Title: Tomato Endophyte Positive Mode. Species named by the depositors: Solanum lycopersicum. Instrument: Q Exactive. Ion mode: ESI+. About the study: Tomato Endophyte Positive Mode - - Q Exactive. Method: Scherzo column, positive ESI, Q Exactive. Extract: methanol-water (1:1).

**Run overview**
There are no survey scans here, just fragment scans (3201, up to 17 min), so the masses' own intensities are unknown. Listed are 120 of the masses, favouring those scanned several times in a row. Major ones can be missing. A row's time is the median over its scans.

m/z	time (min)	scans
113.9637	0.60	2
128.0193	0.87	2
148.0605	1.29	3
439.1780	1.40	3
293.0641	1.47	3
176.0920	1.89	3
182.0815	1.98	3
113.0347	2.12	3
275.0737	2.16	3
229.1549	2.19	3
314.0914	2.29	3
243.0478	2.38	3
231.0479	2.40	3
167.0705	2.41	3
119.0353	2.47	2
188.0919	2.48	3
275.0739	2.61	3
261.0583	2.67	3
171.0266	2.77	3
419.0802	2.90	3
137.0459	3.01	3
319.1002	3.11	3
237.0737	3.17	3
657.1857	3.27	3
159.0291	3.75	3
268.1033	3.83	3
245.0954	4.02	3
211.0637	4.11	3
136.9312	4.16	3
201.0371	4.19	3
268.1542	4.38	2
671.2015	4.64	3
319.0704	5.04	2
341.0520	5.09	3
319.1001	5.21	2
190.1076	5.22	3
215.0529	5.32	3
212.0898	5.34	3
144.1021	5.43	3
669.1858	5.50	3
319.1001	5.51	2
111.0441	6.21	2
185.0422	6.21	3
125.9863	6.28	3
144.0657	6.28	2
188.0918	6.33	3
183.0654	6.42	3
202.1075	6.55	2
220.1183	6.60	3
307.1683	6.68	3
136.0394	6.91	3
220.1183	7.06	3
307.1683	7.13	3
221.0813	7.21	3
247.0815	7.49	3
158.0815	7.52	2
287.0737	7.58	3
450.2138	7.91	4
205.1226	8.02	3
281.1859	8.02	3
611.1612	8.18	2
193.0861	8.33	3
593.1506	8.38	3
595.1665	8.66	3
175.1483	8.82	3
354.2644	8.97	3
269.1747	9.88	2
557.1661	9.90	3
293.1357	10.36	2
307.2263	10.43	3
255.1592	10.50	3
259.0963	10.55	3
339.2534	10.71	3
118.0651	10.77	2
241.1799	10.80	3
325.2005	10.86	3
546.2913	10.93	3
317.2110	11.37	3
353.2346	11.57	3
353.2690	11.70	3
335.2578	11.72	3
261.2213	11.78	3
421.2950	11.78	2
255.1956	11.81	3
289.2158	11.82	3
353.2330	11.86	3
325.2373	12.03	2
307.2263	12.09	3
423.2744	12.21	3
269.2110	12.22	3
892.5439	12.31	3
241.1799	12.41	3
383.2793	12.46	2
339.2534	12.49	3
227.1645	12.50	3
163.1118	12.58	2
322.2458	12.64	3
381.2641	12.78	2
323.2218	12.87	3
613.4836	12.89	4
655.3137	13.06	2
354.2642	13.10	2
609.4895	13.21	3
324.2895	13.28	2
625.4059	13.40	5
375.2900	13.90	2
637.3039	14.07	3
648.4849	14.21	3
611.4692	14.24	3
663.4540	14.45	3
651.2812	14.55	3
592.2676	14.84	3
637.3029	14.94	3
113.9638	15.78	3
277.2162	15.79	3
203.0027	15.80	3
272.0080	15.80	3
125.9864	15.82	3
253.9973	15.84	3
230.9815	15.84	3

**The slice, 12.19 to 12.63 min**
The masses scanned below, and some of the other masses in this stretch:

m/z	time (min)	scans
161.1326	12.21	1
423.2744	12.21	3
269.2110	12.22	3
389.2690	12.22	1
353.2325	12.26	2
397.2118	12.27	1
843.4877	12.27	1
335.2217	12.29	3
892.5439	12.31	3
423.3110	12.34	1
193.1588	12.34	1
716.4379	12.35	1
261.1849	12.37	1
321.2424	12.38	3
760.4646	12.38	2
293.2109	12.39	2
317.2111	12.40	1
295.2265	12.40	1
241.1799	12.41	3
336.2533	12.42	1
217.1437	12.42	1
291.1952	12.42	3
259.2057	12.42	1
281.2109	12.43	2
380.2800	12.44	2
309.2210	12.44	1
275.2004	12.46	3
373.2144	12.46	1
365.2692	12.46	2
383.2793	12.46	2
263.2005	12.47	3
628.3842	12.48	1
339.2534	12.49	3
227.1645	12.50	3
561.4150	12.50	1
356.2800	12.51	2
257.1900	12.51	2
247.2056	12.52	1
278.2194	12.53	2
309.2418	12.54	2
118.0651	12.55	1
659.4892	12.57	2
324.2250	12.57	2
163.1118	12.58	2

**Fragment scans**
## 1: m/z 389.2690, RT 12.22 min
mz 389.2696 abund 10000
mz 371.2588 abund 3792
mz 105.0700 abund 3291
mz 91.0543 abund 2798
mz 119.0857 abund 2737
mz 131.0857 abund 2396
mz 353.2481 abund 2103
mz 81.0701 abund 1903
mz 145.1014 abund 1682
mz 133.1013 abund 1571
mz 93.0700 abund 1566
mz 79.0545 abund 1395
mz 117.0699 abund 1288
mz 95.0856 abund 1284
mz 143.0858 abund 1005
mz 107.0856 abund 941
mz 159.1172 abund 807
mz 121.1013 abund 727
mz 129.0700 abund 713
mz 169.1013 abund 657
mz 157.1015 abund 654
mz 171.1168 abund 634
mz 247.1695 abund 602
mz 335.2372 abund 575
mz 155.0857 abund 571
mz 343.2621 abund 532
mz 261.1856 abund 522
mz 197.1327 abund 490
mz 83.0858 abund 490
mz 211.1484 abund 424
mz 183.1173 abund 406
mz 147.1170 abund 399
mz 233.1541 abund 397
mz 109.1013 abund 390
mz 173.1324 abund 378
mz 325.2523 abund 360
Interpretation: Fragment formulas: 371.2588 C24H35O3+, 353.2481 C24H33O2+, 131.0857 C10H11+, 119.0857 C9H11+, 105.0700 C8H9+, 91.0543 C7H7+. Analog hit: Gitoxigenin | CC12CCC(O)CC1CCC1C2CCC2(C)C(C3=CC(=O)OC3)C(O)CC12O | [M+H-H2O]+ | delta +16.0313 | +CH4. Ion formula C24H37O4+. The formula is firmer than the structure.

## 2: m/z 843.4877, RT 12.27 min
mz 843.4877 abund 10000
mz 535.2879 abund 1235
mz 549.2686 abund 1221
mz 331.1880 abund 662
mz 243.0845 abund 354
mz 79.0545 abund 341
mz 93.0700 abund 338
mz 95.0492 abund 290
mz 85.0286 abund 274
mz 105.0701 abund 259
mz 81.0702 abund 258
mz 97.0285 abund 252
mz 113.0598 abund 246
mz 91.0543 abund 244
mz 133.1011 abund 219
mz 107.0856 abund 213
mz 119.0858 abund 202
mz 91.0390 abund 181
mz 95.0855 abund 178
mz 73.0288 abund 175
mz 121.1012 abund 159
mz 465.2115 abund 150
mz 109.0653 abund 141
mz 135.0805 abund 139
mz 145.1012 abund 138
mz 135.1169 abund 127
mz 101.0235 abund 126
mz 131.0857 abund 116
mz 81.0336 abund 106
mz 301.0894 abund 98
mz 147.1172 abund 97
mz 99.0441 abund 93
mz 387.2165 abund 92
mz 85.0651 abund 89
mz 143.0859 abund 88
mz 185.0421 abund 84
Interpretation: Assigned ions: 535.2879 C27H44NaO9+, 331.1880 C18H28NaO4+, 243.0845 C9H16NaO6+, 79.0545 C6H7+. C45H72NaO13+; most likely C45H72O13 as [M+Na]+. No structure assigned. (p = 0.91)

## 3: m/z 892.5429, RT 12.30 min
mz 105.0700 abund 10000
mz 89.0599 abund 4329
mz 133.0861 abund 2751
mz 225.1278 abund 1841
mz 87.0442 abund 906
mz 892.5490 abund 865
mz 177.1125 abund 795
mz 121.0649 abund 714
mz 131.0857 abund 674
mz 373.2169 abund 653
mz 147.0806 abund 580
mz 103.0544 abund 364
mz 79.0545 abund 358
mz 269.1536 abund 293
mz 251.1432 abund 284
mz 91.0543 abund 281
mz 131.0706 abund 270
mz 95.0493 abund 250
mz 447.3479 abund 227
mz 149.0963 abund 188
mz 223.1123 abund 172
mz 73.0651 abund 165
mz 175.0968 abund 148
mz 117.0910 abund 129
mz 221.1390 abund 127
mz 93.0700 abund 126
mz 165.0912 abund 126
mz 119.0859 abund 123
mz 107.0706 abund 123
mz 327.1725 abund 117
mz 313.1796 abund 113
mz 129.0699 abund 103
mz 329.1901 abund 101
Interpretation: Peaks explained: 225.1278 C16H17O+, 105.0700 C8H9+, 87.0442 C4H7O2+. C48H78NO14+; most likely C48H74O14 as [M+NH4]+. No structure assigned. (p = 0.94) Class: Benzene and substituted derivatives.

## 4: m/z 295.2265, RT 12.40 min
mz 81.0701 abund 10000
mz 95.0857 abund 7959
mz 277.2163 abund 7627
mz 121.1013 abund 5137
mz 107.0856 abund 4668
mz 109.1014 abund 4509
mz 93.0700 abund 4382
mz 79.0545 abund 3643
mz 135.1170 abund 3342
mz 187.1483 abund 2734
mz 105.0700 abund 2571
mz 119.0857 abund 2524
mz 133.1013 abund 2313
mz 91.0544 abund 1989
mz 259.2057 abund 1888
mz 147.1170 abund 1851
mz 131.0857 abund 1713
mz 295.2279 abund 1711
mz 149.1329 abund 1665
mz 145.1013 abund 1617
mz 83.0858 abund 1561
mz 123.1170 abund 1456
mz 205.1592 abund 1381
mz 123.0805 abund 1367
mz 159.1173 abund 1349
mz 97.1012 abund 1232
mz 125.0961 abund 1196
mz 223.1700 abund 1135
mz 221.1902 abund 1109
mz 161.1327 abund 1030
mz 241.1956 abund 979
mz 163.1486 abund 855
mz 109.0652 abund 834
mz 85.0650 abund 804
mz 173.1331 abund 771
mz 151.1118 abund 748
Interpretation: Fragment formulas: 277.2163 C18H29O2+, 107.0856 C8H11+, 95.0857 C7H11+, 81.0701 C6H9+. Composition C18H31O3+; not identified further. (p = 1.00)

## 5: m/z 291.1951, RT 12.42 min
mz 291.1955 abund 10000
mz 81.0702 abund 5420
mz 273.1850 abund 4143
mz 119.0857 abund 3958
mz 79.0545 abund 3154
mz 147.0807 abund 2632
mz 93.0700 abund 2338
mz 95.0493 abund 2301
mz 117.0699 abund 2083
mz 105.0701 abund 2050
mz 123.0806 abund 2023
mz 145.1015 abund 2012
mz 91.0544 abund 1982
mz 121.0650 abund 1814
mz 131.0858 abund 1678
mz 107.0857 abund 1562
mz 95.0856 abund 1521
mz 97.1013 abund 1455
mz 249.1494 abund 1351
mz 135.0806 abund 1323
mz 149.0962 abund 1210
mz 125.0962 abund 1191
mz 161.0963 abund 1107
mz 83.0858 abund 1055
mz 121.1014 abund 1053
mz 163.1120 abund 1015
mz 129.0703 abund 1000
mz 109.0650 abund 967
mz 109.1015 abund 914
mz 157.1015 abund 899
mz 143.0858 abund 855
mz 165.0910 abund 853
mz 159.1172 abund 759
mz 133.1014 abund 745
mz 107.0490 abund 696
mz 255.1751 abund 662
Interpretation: Fragment formulas: 273.1850 C18H25O2+, 119.0857 C9H11+, 81.0702 C6H9+, 79.0545 C6H7+. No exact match. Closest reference: 8-[3-oxo-2-[(E)-pent-2-enyl]cyclopenten-1-yl]octanoic acid, CCC=CCC1=C(CCCCCCCC(=O)O)CCC1=O ([M+H]+ 293.2111), shifted by -2.0157 (-H2). Ion C18H27O3+, neutral C18H26O3. Likely change: two fewer hydrogens (one more ring or double bond). Treat the relationship as a lead only.

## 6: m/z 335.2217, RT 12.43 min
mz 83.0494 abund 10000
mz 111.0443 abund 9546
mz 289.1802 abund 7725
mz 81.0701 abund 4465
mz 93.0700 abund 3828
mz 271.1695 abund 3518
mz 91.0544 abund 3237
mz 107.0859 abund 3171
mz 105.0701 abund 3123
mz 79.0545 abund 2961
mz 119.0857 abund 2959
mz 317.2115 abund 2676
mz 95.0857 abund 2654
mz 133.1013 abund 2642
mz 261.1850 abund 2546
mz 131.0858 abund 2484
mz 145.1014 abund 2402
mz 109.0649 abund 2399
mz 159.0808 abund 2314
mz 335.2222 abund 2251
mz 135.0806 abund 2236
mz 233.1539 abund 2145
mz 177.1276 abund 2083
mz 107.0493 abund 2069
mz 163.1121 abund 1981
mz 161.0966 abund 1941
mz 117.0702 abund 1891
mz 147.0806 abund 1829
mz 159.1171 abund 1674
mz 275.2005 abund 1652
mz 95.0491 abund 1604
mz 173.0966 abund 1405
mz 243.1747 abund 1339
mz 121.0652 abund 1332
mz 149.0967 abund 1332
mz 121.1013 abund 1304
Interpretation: Fragment formulas: 289.1802 C18H25O3+, 111.0443 C6H7O2+, 83.0494 C5H7O+. Composition C20H31O4+; not identified further. (p = 1.00)

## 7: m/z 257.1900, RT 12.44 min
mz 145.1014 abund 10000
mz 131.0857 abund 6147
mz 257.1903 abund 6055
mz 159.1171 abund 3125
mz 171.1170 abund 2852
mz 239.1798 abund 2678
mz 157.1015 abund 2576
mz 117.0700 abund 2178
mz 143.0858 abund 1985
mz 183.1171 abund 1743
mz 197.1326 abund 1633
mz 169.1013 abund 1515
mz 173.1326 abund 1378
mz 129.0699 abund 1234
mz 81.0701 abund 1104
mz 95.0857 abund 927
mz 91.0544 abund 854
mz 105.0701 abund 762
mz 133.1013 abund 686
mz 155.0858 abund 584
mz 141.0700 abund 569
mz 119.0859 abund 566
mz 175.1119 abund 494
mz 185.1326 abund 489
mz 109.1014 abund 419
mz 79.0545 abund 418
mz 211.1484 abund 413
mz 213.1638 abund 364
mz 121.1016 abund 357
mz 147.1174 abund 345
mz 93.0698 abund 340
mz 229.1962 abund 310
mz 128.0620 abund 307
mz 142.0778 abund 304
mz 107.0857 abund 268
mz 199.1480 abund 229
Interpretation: Composition C18H25O+; not identified further. (p = 1.00)

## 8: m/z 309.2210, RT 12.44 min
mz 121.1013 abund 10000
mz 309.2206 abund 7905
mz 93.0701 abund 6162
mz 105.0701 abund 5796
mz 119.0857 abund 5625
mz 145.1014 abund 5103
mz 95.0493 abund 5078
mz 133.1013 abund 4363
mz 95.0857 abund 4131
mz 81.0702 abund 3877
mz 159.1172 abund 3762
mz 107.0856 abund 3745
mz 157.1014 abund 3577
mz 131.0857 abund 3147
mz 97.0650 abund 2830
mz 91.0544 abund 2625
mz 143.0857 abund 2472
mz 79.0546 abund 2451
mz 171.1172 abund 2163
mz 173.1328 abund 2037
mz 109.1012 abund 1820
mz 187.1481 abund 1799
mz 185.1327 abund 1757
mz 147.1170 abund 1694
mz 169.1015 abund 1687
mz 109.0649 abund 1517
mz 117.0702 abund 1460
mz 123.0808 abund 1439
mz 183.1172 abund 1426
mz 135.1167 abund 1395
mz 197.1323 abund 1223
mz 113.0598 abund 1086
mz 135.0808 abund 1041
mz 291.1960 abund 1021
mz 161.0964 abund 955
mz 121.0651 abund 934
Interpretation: Assigned product ions: 119.0857 C9H11+, 105.0701 C8H9+, 93.0701 C7H9+. Composition C22H29O+; not identified further. (p = 0.97).
Structure candidates, most likely first:
- CC(C=CC=C(C)C=CC1C(C)=CC(O)CC1(C)C)=CC=CC=O as [M+H-H2O]+: 0.19
- CC(C=CC=C(C)C=CC=CC1=C(C)C=CCC1(C)C)=CC=O as [M+H]+: 0.11
- 2,6,11,15-tetramethyloctadeca-2,4,6,8,10,12,14,16-octaenal, CC=CC(C)=CC=CC(C)=CC=CC=C(C)C=CC=C(C)C=O as [M+H]+: 0.04
- not listed: 0.66

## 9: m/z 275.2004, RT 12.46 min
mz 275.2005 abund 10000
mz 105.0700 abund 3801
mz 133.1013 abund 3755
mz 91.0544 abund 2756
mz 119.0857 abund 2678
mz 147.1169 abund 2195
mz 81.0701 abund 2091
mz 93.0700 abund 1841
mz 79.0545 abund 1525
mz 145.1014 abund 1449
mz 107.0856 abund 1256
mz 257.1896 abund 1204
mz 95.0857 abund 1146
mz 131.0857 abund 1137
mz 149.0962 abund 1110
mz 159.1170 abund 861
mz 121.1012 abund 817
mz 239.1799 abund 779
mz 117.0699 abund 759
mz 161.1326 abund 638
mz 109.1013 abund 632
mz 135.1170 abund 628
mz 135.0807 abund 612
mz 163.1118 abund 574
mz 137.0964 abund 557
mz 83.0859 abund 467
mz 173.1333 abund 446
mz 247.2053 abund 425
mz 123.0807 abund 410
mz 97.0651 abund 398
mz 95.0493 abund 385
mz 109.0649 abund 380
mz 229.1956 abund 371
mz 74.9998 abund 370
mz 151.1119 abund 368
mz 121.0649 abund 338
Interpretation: Peaks explained: 133.1013 C10H13+, 105.0700 C8H9+, 91.0544 C7H7+. Composition C18H27O2+; not identified further. (p = 1.00) Class: Fatty Acyls. Possibly formed in the source.

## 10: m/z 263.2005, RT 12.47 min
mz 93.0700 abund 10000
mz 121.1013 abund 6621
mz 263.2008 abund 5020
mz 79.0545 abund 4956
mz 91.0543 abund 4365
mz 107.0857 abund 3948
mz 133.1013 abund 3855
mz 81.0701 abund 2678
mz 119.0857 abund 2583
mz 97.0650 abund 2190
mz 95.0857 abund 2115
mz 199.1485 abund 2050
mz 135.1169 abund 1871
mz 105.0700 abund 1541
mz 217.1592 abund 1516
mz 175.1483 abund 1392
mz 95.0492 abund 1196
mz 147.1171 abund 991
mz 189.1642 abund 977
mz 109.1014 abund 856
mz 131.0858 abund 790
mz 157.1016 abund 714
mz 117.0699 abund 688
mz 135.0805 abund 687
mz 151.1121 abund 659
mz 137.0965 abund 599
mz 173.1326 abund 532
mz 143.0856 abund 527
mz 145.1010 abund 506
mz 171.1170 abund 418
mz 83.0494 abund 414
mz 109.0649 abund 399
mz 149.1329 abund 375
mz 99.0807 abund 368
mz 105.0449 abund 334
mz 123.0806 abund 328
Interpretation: Peaks explained: 133.1013 C10H13+, 107.0857 C8H11+, 93.0700 C7H9+, 91.0543 C7H7+, 81.0701 C6H9+, 79.0545 C6H7+. Composition C17H27O2+; not identified further. (p = 1.00)

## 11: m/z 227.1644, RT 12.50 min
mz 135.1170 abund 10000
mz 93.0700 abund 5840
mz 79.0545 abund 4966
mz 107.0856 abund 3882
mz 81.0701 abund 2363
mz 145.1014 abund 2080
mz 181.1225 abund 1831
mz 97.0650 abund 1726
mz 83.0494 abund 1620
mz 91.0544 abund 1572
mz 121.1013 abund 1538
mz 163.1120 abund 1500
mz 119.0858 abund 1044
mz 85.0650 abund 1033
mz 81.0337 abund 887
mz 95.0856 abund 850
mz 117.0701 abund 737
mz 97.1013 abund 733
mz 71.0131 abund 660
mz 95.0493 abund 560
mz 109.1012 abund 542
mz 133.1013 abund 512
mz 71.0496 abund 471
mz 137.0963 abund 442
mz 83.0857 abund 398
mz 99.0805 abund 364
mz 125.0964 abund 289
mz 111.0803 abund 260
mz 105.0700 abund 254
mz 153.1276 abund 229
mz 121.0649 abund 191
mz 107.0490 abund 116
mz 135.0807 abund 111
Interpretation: Composition C13H23O3+; not identified further. (p = 1.00)

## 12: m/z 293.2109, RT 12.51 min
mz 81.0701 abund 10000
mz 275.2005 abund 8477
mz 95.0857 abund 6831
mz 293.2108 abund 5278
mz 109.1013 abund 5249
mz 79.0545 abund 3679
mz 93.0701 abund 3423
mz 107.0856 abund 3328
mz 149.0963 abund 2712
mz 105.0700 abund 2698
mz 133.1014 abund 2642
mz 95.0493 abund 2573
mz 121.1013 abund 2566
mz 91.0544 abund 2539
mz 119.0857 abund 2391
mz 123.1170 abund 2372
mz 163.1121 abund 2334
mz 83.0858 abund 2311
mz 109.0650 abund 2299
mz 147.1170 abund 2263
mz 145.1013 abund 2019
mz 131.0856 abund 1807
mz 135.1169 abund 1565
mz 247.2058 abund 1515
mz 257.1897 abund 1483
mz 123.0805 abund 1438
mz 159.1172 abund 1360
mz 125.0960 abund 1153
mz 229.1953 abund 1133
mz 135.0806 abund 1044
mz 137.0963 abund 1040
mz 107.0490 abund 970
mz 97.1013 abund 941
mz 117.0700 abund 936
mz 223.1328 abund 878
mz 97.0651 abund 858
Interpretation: Assigned product ions: 275.2005 C18H27O2+, 109.1013 C8H13+, 95.0857 C7H11+, 81.0701 C6H9+. Composition C18H29O3+; not identified further. (p = 1.00)

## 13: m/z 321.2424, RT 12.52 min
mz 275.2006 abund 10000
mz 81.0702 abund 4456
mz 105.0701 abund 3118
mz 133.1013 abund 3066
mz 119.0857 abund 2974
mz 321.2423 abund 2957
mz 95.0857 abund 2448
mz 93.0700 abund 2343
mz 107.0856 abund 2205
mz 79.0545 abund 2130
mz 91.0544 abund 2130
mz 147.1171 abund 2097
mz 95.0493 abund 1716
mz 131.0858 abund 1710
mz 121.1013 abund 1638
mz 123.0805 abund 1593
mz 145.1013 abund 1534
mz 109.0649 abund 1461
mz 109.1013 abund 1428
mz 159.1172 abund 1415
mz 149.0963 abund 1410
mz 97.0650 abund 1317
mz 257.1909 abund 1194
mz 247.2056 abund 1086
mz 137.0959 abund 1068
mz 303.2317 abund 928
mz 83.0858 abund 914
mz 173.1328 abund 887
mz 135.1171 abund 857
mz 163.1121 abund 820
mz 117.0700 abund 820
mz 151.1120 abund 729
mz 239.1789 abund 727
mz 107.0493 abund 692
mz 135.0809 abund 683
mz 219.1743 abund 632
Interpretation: Assigned ions: 275.2006 C18H27O2+, 133.1013 C10H13+, 119.0857 C9H11+, 105.0701 C8H9+, 95.0857 C7H11+, 81.0702 C6H9+. Composition C20H33O3+; not identified further. (p = 1.00)

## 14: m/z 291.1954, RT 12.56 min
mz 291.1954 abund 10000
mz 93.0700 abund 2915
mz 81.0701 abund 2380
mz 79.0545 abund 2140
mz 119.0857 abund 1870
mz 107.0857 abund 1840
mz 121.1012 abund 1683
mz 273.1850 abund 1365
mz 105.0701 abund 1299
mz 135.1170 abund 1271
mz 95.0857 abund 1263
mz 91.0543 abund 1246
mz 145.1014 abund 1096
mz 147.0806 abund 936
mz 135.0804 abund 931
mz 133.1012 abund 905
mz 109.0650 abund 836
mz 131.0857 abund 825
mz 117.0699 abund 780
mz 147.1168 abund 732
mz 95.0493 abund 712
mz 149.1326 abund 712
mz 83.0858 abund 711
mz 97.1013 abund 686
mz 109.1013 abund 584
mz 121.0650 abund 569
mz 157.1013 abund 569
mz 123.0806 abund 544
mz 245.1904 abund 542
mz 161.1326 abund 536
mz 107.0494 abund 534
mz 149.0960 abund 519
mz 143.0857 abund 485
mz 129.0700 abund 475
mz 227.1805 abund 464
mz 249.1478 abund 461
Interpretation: Peaks explained: 119.0857 C9H11+, 93.0700 C7H9+, 81.0701 C6H9+, 79.0545 C6H7+. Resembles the [M+H-H2O]+ spectrum of FA 18:4+1O (CCC=CCC1C(=O)C=CC1CCCCCCCC(=O)O, m/z 275.2006); the precursor differs by +O. Ion formula C18H27O3+. Likely change: an extra oxygen (hydroxylated or oxidized form). The formula is firmer than the structure.

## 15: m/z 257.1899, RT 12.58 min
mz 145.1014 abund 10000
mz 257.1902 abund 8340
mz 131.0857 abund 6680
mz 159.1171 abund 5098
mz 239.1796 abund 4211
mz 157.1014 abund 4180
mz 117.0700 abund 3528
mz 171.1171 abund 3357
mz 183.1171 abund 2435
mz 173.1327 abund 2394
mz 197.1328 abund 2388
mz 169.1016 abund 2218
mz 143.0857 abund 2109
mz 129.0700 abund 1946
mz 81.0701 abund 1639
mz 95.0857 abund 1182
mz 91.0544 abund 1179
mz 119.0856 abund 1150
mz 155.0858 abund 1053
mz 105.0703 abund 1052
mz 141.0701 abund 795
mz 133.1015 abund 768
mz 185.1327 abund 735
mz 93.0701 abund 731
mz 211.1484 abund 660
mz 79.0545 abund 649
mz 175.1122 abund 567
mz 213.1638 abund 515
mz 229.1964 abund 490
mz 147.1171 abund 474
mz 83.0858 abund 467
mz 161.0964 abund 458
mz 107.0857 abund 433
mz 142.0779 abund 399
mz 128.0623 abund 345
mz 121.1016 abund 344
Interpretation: Peaks explained: 159.1171 C12H15+, 145.1014 C11H13+, 131.0857 C10H11+. Composition C18H25O+; not identified further. (p = 1.00)

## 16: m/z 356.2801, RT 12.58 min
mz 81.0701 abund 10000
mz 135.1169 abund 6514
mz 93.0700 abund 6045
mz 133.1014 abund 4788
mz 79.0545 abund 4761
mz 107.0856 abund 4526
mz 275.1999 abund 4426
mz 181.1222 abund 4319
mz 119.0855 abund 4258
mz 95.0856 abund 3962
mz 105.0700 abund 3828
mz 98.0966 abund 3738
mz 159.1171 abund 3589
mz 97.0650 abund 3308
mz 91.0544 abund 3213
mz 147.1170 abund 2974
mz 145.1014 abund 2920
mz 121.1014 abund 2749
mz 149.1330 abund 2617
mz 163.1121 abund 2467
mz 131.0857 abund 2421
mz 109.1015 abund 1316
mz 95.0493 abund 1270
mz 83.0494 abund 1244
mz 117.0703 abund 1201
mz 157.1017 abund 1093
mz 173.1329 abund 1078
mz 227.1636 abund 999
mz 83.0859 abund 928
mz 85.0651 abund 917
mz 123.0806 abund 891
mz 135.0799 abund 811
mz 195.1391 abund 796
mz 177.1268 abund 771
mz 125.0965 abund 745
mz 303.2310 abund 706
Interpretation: Fragments: 135.1169 C10H15+, 133.1014 C10H13+, 93.0700 C7H9+, 81.0701 C6H9+. Composition C20H38NO4+; not identified further. (p = 0.99)

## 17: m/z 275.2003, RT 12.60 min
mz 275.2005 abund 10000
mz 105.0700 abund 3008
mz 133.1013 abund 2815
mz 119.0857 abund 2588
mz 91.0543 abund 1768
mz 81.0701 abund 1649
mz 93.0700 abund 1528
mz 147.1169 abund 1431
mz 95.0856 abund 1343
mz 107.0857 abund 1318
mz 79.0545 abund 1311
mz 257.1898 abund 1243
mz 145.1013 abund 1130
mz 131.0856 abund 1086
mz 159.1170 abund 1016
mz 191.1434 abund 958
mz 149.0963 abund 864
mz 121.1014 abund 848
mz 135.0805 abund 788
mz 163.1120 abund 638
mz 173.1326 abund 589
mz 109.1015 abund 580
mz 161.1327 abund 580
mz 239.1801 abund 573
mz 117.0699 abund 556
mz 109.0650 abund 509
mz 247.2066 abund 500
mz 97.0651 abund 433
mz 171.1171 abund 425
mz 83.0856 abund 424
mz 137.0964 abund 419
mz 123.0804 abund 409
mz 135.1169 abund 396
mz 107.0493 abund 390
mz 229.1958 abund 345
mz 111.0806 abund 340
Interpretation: Peaks explained: 133.1013 C10H13+, 119.0857 C9H11+, 105.0700 C8H9+. Composition C18H27O2+; not identified further. (p = 1.00) Class: Fatty Acyls.

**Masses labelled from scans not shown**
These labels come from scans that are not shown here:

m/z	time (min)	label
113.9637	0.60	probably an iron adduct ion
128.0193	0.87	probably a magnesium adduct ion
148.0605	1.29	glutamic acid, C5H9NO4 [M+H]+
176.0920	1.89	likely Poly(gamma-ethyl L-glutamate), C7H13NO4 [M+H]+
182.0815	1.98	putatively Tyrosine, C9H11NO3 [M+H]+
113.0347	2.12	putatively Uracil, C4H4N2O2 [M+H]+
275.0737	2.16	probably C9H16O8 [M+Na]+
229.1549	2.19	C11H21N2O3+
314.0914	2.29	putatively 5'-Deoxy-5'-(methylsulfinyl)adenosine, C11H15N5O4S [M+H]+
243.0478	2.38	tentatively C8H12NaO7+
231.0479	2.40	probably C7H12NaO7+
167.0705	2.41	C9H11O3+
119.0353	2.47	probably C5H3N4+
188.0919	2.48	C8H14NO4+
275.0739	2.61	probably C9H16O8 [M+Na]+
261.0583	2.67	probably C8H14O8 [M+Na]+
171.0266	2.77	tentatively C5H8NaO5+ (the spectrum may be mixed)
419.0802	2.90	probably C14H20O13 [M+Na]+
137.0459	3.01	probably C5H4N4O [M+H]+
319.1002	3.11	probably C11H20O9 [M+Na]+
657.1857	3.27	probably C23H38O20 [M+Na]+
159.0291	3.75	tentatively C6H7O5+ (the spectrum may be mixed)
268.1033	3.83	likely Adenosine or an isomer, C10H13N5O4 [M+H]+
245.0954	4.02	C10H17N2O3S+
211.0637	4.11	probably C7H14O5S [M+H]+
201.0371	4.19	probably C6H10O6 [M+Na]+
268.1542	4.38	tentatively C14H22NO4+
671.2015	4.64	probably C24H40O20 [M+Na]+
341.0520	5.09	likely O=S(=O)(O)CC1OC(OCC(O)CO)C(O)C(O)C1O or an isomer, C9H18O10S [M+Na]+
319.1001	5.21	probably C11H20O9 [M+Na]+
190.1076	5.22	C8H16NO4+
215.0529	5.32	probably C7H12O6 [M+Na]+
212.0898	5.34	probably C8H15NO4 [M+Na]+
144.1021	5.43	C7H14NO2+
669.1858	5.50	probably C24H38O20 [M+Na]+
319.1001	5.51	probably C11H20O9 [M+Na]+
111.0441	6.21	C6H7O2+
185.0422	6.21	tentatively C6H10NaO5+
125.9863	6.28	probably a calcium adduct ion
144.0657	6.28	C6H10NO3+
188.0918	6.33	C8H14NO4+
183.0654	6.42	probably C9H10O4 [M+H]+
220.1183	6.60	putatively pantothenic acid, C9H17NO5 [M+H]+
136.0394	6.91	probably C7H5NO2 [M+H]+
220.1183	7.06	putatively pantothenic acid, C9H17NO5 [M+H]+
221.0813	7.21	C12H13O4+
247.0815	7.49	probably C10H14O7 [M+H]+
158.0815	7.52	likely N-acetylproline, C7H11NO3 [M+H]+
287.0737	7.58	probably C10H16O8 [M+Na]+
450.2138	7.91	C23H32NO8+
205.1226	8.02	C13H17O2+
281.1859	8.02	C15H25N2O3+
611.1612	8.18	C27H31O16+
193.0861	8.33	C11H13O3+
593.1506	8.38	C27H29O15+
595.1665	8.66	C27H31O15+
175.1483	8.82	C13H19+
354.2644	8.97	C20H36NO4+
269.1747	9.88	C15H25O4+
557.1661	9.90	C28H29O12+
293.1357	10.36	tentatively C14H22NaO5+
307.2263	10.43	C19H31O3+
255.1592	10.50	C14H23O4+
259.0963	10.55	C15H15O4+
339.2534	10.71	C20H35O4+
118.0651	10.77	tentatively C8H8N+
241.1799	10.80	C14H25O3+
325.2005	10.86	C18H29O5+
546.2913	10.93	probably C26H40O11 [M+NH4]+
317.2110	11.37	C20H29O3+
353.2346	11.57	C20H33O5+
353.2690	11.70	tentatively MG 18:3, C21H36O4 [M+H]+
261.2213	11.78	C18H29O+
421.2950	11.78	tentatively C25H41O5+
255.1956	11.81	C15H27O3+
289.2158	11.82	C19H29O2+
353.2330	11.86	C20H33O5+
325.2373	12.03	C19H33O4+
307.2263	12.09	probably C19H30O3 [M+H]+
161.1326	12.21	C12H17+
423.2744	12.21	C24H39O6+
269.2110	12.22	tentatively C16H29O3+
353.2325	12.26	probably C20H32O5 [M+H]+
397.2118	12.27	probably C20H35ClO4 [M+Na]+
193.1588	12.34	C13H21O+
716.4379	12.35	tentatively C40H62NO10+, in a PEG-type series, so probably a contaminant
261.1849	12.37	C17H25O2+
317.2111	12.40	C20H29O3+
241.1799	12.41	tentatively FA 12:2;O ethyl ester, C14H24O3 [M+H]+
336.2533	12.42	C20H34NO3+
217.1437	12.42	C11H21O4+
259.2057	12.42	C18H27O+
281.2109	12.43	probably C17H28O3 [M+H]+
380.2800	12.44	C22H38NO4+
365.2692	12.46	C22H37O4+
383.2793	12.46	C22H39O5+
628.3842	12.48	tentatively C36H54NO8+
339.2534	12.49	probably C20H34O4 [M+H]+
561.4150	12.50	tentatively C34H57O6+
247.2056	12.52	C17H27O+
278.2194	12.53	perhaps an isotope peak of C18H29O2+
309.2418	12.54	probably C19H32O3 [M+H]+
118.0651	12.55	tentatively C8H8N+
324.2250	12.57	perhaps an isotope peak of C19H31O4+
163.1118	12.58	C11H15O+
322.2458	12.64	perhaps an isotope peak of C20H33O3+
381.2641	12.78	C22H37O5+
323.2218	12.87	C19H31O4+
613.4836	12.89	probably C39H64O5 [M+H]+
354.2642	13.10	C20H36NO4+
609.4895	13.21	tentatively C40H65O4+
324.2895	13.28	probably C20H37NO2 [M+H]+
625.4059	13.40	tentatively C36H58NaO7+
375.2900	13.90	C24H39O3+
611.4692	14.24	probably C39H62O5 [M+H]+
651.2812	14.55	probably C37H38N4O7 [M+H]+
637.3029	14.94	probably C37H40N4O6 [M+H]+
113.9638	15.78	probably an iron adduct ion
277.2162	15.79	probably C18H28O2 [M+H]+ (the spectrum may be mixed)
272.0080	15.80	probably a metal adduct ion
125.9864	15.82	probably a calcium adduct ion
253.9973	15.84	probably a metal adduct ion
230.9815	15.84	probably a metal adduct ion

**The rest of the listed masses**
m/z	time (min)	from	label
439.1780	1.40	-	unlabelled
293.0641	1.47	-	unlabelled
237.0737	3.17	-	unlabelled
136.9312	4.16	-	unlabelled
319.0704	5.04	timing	probably [M+H]+ of the molecule that gives 341.0520 (likely O=S(=O)(O)CC1OC(OCC(O)CO)C(O)C(O)C1O or an isomer)
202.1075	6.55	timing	probably [M+H-H2O]+ of the molecule that gives 220.1183 (putatively pantothenic acid)
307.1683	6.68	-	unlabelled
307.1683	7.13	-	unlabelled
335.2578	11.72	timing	probably [M+H-H2O]+ of the molecule that gives 353.2690 (tentatively MG 18:3)
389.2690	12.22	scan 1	C24H37O4+
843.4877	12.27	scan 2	probably C45H72O13 [M+Na]+
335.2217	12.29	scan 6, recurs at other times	C20H31O4+ (perhaps background, or a peak's tail)
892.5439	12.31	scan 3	probably C48H74O14 [M+NH4]+, in a PEG-type series, so probably a contaminant
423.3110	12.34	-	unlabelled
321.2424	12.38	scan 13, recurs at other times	C20H33O3+ (perhaps background, or a peak's tail)
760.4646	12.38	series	likely a PEG-type polymer or detergent, one of a series 44.026 Da apart in neutral mass
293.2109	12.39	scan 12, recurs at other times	C18H29O3+ (perhaps background, or a peak's tail)
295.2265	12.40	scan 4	C18H31O3+
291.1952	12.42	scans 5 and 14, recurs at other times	probably C18H26O3 [M+H]+ (perhaps background, or a peak's tail)
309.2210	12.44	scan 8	C22H29O+
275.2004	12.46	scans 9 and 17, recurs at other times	C18H27O2+ (perhaps background, or a peak's tail)
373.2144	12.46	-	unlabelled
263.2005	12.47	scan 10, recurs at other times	C17H27O2+ (perhaps background, or a peak's tail)
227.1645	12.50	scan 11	C13H23O3+
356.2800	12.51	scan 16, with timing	probably [M+NH4]+ of the molecule that gives 339.2534 (C20H34O4)
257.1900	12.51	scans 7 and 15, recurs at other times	C18H25O+ (perhaps background, or a peak's tail)
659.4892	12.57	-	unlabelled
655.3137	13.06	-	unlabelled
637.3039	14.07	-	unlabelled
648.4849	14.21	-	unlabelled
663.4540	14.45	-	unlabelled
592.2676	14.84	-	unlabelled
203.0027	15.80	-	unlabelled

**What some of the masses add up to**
- At 5.09 min, 2 masses probably come from one molecule, likely O=S(=O)(O)CC1OC(OCC(O)CO)C(O)C(O)C1O or an isomer (C9H18O10S): 341.0520 [M+Na]+ and 319.0704 [M+H]+.
- At 6.60 min, 2 masses probably come from one molecule, putatively pantothenic acid (C9H17NO5): 220.1183 [M+H]+ and 202.1075 [M+H-H2O]+.
- At 11.70 min, 2 masses probably come from one molecule, tentatively MG 18:3 (C21H36O4): 353.2690 [M+H]+ and 335.2578 [M+H-H2O]+.
- At 12.49 min, 2 masses probably come from one molecule, C20H34O4: 339.2534 [M+H]+ and 356.2800 [M+NH4]+.